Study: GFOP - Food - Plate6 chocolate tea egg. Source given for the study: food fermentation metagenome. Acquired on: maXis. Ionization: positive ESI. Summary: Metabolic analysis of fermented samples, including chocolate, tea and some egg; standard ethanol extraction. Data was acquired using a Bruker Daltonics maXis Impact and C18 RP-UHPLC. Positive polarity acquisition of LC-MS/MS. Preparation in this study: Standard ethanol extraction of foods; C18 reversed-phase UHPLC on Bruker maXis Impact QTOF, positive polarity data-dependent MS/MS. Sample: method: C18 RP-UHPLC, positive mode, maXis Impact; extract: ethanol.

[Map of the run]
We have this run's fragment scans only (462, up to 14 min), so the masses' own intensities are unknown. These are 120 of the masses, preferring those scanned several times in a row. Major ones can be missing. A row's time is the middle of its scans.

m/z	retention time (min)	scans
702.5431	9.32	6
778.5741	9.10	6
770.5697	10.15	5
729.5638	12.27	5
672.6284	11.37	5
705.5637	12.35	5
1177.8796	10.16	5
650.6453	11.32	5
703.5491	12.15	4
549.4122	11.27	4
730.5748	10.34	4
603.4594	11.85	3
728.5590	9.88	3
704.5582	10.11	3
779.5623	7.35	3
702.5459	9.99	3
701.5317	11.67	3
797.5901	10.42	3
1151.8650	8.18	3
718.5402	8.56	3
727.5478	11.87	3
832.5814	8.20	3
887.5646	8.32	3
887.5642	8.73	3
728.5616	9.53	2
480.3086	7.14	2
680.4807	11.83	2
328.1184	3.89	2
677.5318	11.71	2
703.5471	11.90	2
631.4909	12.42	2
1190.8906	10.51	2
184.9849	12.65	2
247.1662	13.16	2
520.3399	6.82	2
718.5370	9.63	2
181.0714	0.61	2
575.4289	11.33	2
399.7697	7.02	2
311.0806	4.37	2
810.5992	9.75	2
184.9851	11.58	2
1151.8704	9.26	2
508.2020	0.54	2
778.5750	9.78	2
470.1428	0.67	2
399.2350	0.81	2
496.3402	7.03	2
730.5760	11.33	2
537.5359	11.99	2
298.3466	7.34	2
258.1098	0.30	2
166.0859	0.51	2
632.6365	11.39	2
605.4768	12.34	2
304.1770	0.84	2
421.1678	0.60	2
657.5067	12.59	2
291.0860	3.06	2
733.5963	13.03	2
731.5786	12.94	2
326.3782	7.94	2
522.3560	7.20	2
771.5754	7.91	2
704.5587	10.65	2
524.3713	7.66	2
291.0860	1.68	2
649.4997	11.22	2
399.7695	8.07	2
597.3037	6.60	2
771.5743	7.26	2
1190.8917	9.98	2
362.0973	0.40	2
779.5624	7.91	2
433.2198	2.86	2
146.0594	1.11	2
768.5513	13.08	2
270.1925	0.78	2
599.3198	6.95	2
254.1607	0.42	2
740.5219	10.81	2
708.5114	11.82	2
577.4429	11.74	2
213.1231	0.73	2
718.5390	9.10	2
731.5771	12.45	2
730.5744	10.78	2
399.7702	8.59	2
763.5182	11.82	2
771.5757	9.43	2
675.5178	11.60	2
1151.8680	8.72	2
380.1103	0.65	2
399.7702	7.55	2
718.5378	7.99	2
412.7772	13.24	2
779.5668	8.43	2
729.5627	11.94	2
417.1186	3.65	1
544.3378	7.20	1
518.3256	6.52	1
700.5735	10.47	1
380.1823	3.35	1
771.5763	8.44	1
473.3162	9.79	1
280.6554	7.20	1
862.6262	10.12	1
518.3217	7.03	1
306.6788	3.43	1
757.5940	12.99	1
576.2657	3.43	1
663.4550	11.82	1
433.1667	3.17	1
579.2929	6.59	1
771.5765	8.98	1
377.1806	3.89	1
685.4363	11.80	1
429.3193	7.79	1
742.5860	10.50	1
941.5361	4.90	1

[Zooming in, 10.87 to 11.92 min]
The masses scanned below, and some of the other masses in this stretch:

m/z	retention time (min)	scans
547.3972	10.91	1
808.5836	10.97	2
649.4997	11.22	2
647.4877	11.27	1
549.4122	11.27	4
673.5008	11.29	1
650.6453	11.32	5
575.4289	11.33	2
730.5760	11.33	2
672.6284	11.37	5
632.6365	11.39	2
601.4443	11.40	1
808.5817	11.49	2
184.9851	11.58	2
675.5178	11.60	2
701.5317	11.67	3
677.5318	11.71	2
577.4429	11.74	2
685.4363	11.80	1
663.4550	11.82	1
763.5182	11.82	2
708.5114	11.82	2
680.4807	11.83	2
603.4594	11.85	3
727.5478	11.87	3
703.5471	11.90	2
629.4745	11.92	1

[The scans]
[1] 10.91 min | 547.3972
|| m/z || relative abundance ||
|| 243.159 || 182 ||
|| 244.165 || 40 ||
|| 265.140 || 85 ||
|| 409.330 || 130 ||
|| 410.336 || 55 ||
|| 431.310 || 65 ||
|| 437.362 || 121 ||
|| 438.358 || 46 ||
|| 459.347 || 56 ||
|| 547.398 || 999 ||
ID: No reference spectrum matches. Candidate ion formulas, none certain: C31H56NaO6+, score 0.21.

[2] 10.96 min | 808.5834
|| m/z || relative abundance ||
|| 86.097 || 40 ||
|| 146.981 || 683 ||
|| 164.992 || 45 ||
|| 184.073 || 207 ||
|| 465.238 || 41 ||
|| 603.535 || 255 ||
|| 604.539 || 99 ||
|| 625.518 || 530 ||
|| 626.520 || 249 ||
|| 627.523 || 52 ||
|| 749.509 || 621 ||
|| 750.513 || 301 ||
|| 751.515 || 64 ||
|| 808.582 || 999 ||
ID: Ion C44H84NNaO8P+, likely [M+Na]+ of C44H84NO8P; structure open. Estimated probability 0.70. Likely class: Glycerophospholipids.
Assigned peaks: 808.582 = precursor; 749.509 = C41H75NaO8P+; 625.518 = C41H69O4+; 465.238 = C23H39NaO6P+; 164.992 = C2H7NaO5P+; 146.981 = C2H5NaO4P+; 86.097 = C5H12N+

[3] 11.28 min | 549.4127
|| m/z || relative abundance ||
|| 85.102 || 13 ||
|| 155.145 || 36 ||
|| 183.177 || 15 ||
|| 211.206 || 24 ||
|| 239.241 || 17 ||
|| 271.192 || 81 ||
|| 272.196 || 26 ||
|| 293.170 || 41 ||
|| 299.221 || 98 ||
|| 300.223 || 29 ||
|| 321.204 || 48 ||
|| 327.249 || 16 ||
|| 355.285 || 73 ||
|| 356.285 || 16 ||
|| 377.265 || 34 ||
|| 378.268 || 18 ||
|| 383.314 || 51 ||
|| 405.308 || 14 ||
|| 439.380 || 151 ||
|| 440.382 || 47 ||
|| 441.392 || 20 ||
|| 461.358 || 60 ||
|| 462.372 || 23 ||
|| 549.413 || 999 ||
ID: Composition C31H58NaO6+; not identified further. A better scan would help confirm this.

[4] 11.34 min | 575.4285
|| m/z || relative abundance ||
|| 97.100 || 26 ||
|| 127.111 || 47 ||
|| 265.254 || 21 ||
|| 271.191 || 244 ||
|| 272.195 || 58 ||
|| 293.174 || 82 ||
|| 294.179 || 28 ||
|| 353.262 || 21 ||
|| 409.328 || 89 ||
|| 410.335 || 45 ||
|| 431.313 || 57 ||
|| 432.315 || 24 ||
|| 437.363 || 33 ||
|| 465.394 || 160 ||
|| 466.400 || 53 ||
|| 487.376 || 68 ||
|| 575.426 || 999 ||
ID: Composition C33H60NaO6+; not identified further. Estimated probability 0.98. Likely class: Glycerolipids.
Assigned peaks: 575.426 = precursor; 465.394 = C29H53O4+; 437.363 = C27H49O4+; 431.313 = C25H44NaO4+; 293.174 = C17H25O4+; 127.111 = C8H15O+; 97.100 = C7H13+

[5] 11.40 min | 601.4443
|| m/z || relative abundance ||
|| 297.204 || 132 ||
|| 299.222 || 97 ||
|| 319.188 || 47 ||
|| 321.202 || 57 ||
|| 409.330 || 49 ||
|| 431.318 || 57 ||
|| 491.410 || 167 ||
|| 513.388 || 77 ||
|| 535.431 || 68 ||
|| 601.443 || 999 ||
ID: Tentative composition C35H62NaO6+.
Assigned peaks: 601.443 = precursor; 513.388 = C31H54NaO4+; 491.410 = C31H55O4+; 409.330 = C25H45O4+; 321.202 = C17H30NaO4+; 299.222 = C17H31O4+; 297.204 = C17H29O4+

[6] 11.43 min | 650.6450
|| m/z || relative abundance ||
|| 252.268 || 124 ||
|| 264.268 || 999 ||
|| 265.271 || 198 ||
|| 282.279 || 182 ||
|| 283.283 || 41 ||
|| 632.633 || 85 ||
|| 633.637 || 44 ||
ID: [M+H]+ of Cer 18:1;O2/24:0, C42H83NO3 (rule-based lipid annotation). Double-bond positions are not determined.
Assigned peaks: 632.633 = C42H82NO2+; 282.279 = C18H36NO+; 264.268 = C18H34N+; 252.268 = C17H34N+

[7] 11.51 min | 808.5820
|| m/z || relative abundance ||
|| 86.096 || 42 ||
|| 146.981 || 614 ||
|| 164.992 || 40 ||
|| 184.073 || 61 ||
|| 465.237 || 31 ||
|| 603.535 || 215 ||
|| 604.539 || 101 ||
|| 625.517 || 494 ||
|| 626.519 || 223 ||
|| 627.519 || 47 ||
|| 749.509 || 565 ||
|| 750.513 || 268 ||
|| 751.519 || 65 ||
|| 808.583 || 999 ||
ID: Ion C44H84NNaO8P+, likely [M+Na]+ of C44H84NO8P; structure open. Estimated probability 0.71. Likely class: Glycerophospholipids.
Assigned peaks: 808.583 = precursor; 749.509 = C41H75NaO8P+; 465.237 = C23H39NaO6P+; 164.992 = C2H7NaO5P+; 146.981 = C2H5NaO4P+; 86.096 = C5H12N+

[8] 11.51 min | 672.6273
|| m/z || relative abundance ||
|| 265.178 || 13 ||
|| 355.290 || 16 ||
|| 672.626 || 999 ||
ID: Appears at about the same time as scan 6, and the two masses fit one molecule, C42H83NO3, as [M+H]+ there and [M+Na]+ here. So this ion is probably C42H83NNaO3+.

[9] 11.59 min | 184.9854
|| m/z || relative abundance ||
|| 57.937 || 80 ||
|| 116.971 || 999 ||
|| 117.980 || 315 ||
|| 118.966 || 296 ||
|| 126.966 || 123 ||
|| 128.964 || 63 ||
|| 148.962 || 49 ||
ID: Likely inorganic or metal-containing ion. Estimated probability 0.80.

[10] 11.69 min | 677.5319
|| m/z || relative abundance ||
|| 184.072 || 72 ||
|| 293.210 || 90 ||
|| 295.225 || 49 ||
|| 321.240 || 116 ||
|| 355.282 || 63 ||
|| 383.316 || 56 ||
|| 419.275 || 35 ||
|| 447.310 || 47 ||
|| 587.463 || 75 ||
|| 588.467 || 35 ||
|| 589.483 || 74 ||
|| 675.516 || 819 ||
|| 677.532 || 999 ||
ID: Tentative composition C39H74NaO7+.

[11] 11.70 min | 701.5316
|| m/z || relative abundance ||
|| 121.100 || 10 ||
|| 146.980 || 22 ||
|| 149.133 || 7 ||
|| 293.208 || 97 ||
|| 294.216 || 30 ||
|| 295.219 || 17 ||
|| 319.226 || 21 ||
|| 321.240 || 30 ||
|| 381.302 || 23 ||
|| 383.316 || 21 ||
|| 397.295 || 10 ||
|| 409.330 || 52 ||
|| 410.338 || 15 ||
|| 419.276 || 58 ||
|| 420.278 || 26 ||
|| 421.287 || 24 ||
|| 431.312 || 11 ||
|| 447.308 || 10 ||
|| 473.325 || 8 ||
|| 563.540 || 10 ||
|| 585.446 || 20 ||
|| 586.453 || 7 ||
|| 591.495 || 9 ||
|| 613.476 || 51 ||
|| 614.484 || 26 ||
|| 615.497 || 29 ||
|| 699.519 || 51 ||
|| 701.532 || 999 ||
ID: Tentative composition C41H74NaO7+.
Assigned peaks: 701.532 = precursor; 615.497 = C39H67O5+; 614.484 = C37H67NaO5+•; 613.476 = C37H66NaO5+; 585.446 = C35H62NaO5+; 563.540 = C37H71O3+; 409.330 = C25H45O4+; 397.295 = C23H41O5+; 319.226 = C20H31O3+; 293.208 = C16H30NaO3+; 149.133 = C11H17+; 121.100 = C9H13+

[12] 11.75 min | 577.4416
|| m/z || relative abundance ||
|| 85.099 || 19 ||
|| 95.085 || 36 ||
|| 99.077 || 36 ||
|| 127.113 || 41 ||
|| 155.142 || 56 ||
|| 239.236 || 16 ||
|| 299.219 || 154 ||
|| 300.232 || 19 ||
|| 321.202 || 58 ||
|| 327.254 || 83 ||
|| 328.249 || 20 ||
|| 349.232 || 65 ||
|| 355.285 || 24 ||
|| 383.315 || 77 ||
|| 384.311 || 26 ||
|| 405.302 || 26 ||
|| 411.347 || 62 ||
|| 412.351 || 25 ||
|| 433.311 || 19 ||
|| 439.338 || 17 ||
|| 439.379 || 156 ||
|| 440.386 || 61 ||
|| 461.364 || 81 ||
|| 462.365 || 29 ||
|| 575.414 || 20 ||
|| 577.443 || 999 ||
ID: Composition C33H62NaO6+; not identified further. Estimated probability 0.93. Likely class: Glycerolipids. A better scan would help confirm this.
Assigned peaks: 577.443 = precursor; 411.347 = C25H47O4+; 383.315 = C23H43O4+; 349.232 = C19H34NaO4+; 321.202 = C17H30NaO4+; 239.236 = C16H31O+; 155.142 = C10H19O+; 95.085 = C7H11+

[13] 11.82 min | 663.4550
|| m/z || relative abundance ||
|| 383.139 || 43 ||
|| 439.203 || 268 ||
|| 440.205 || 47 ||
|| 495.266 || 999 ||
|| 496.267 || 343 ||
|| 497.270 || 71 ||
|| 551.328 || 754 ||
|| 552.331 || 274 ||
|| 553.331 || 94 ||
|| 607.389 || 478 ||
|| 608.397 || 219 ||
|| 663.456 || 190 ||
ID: [M+H]+, C42H63O4P, c1c(C(C)(C)C)ccc(OP(=O)(Oc2ccc(C(C)(C)C)cc2C(C)(C)C)Oc2ccc(C(C)(C)C)cc2C(C)(C)C)c1C(C)(C)C, Tris(2,4-di-tert-butylphenyl)phosphate [level 2]. (Organic acids and derivatives / Organic phosphoric acids and derivatives).
Assigned peaks: 663.456 = precursor; 608.397 = C38H57O4P+•; 607.389 = C38H56O4P+; 551.328 = C34H48O4P+; 495.266 = C30H40O4P+; 439.203 = C26H32O4P+; 383.139 = C22H24O4P+

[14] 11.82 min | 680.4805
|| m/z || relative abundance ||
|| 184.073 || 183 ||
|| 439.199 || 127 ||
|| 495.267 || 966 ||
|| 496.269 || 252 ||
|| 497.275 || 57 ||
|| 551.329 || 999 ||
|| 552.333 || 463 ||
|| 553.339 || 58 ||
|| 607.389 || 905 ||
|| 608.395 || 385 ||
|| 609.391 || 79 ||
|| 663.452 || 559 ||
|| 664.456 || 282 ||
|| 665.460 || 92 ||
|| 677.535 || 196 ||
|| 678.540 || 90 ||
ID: Appears at about the same time as scan 13, and together they fit one molecule, C42H63O4P, as [M+H]+ there and [M+NH4]+ here. [M+NH4]+ of C42H63O4P, probably Tris(2,4-di-tert-butylphenyl)phosphate, CC(C)(C)c1ccc(OP(=O)(Oc2ccc(C(C)(C)C)cc2C(C)(C)C)Oc2ccc(C(C)(C)C)cc2C(C)(C)C)c(C(C)(C)C)c1. Estimated probability 0.80. Likely class: Organic phosphoric acids and derivatives.
Assigned peaks: 664.456 = C42H65O4P+•; 663.452 = C42H64O4P+; 607.389 = C38H56O4P+; 553.339 = C34H50O4P+; 551.329 = C34H48O4P+
Ranked candidates for C42H63O4P [M+NH4]+: 0.80 Tris(2,4-di-tert-butylphenyl)phosphate, CC(C)(C)c1ccc(OP(=O)(Oc2ccc(C(C)(C)C)cc2C(C)(C)C)Oc2ccc(C(C)(C)C)cc2C(C)(C)C)c(C(C)(C)C)c1; 0.20 not listed

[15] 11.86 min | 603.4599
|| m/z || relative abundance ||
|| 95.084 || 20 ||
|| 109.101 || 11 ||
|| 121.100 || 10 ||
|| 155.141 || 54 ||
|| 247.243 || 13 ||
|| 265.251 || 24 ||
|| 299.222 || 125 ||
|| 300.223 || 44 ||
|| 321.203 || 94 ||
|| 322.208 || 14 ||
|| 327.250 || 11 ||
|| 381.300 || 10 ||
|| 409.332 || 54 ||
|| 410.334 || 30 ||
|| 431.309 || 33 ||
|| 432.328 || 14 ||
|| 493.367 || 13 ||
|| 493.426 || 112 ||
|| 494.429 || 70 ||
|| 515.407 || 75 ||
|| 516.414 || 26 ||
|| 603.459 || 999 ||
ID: Tentative composition C35H64NaO6+.
Assigned peaks: 603.459 = precursor; 493.426 = C31H57O4+; 431.309 = C25H44NaO4+; 409.332 = C25H45O4+; 381.300 = C23H41O4+; 321.203 = C17H30NaO4+; 299.222 = C17H31O4+; 265.251 = C18H33O+; 109.101 = C8H13+

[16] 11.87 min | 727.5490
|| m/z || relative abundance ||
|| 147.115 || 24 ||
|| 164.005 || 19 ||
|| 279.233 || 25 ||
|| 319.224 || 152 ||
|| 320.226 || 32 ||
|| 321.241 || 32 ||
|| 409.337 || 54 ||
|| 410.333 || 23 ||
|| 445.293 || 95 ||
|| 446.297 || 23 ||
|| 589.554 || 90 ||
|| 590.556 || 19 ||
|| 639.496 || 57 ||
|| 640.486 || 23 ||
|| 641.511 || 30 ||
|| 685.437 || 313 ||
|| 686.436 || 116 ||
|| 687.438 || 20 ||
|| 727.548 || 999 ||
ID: Tentative composition C43H76NaO7+.

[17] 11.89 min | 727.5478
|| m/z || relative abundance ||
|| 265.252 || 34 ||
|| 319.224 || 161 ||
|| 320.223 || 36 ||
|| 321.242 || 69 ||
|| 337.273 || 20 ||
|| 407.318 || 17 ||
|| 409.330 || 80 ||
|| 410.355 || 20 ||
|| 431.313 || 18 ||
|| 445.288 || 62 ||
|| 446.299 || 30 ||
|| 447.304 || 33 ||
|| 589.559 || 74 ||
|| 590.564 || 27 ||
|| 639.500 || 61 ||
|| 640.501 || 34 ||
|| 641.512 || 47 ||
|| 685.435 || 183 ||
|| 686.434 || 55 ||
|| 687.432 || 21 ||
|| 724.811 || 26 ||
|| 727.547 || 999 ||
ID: Tentative composition C43H76NaO7+.

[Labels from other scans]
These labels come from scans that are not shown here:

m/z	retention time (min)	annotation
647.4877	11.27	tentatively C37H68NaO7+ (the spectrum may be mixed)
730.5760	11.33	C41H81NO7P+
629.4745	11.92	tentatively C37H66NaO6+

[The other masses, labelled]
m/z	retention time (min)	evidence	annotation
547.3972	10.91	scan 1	unlabelled
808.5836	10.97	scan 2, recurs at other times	probably C44H84NO8P [M+Na]+ (perhaps background, or a peak's tail)
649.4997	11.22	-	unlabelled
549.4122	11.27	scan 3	probably C31H58NaO6+
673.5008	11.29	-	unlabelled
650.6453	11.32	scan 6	Cer 18:1;O2/24:0, C42H83NO3 [M+H]+
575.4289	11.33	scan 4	C33H60NaO6+
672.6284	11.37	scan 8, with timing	probably [M+Na]+ of the molecule that gives 650.6453 (Cer 18:1;O2/24:0)
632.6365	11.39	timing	probably [M+H-H2O]+ of the molecule that gives 650.6453 (Cer 18:1;O2/24:0)
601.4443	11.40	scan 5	tentatively C35H62NaO6+
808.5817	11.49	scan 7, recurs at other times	probably C44H84NO8P [M+Na]+ (perhaps background, or a peak's tail)
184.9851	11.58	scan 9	probably an inorganic or metal-containing ion
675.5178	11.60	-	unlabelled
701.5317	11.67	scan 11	tentatively C41H74NaO7+
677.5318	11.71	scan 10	tentatively C39H74NaO7+
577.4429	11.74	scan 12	probably C33H62NaO6+
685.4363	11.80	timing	probably [M+Na]+ of the molecule that gives 663.4550 (putatively Tris(2,4-di-tert-butylphenyl)phosphate), usually a lab contaminant
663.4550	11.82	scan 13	putatively Tris(2,4-di-tert-butylphenyl)phosphate, C42H63O4P [M+H]+, usually a lab contaminant
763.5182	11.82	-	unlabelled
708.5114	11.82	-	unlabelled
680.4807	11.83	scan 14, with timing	probably [M+NH4]+ of the molecule that gives 663.4550 (putatively Tris(2,4-di-tert-butylphenyl)phosphate), usually a lab contaminant
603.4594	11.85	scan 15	tentatively C35H64NaO6+
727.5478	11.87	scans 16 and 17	tentatively C43H76NaO7+
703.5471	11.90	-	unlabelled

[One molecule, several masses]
- At 11.32 min, 3 masses probably come from one molecule, Cer 18:1;O2/24:0 (C42H83NO3): 650.6453 [M+H]+, 672.6284 [M+Na]+ and 632.6365 [M+H-H2O]+.
- At 11.82 min, 3 masses probably come from one molecule, putatively Tris(2,4-di-tert-butylphenyl)phosphate (C42H63O4P), usually a lab contaminant: 663.4550 [M+H]+, 685.4363 [M+Na]+ and 680.4807 [M+NH4]+.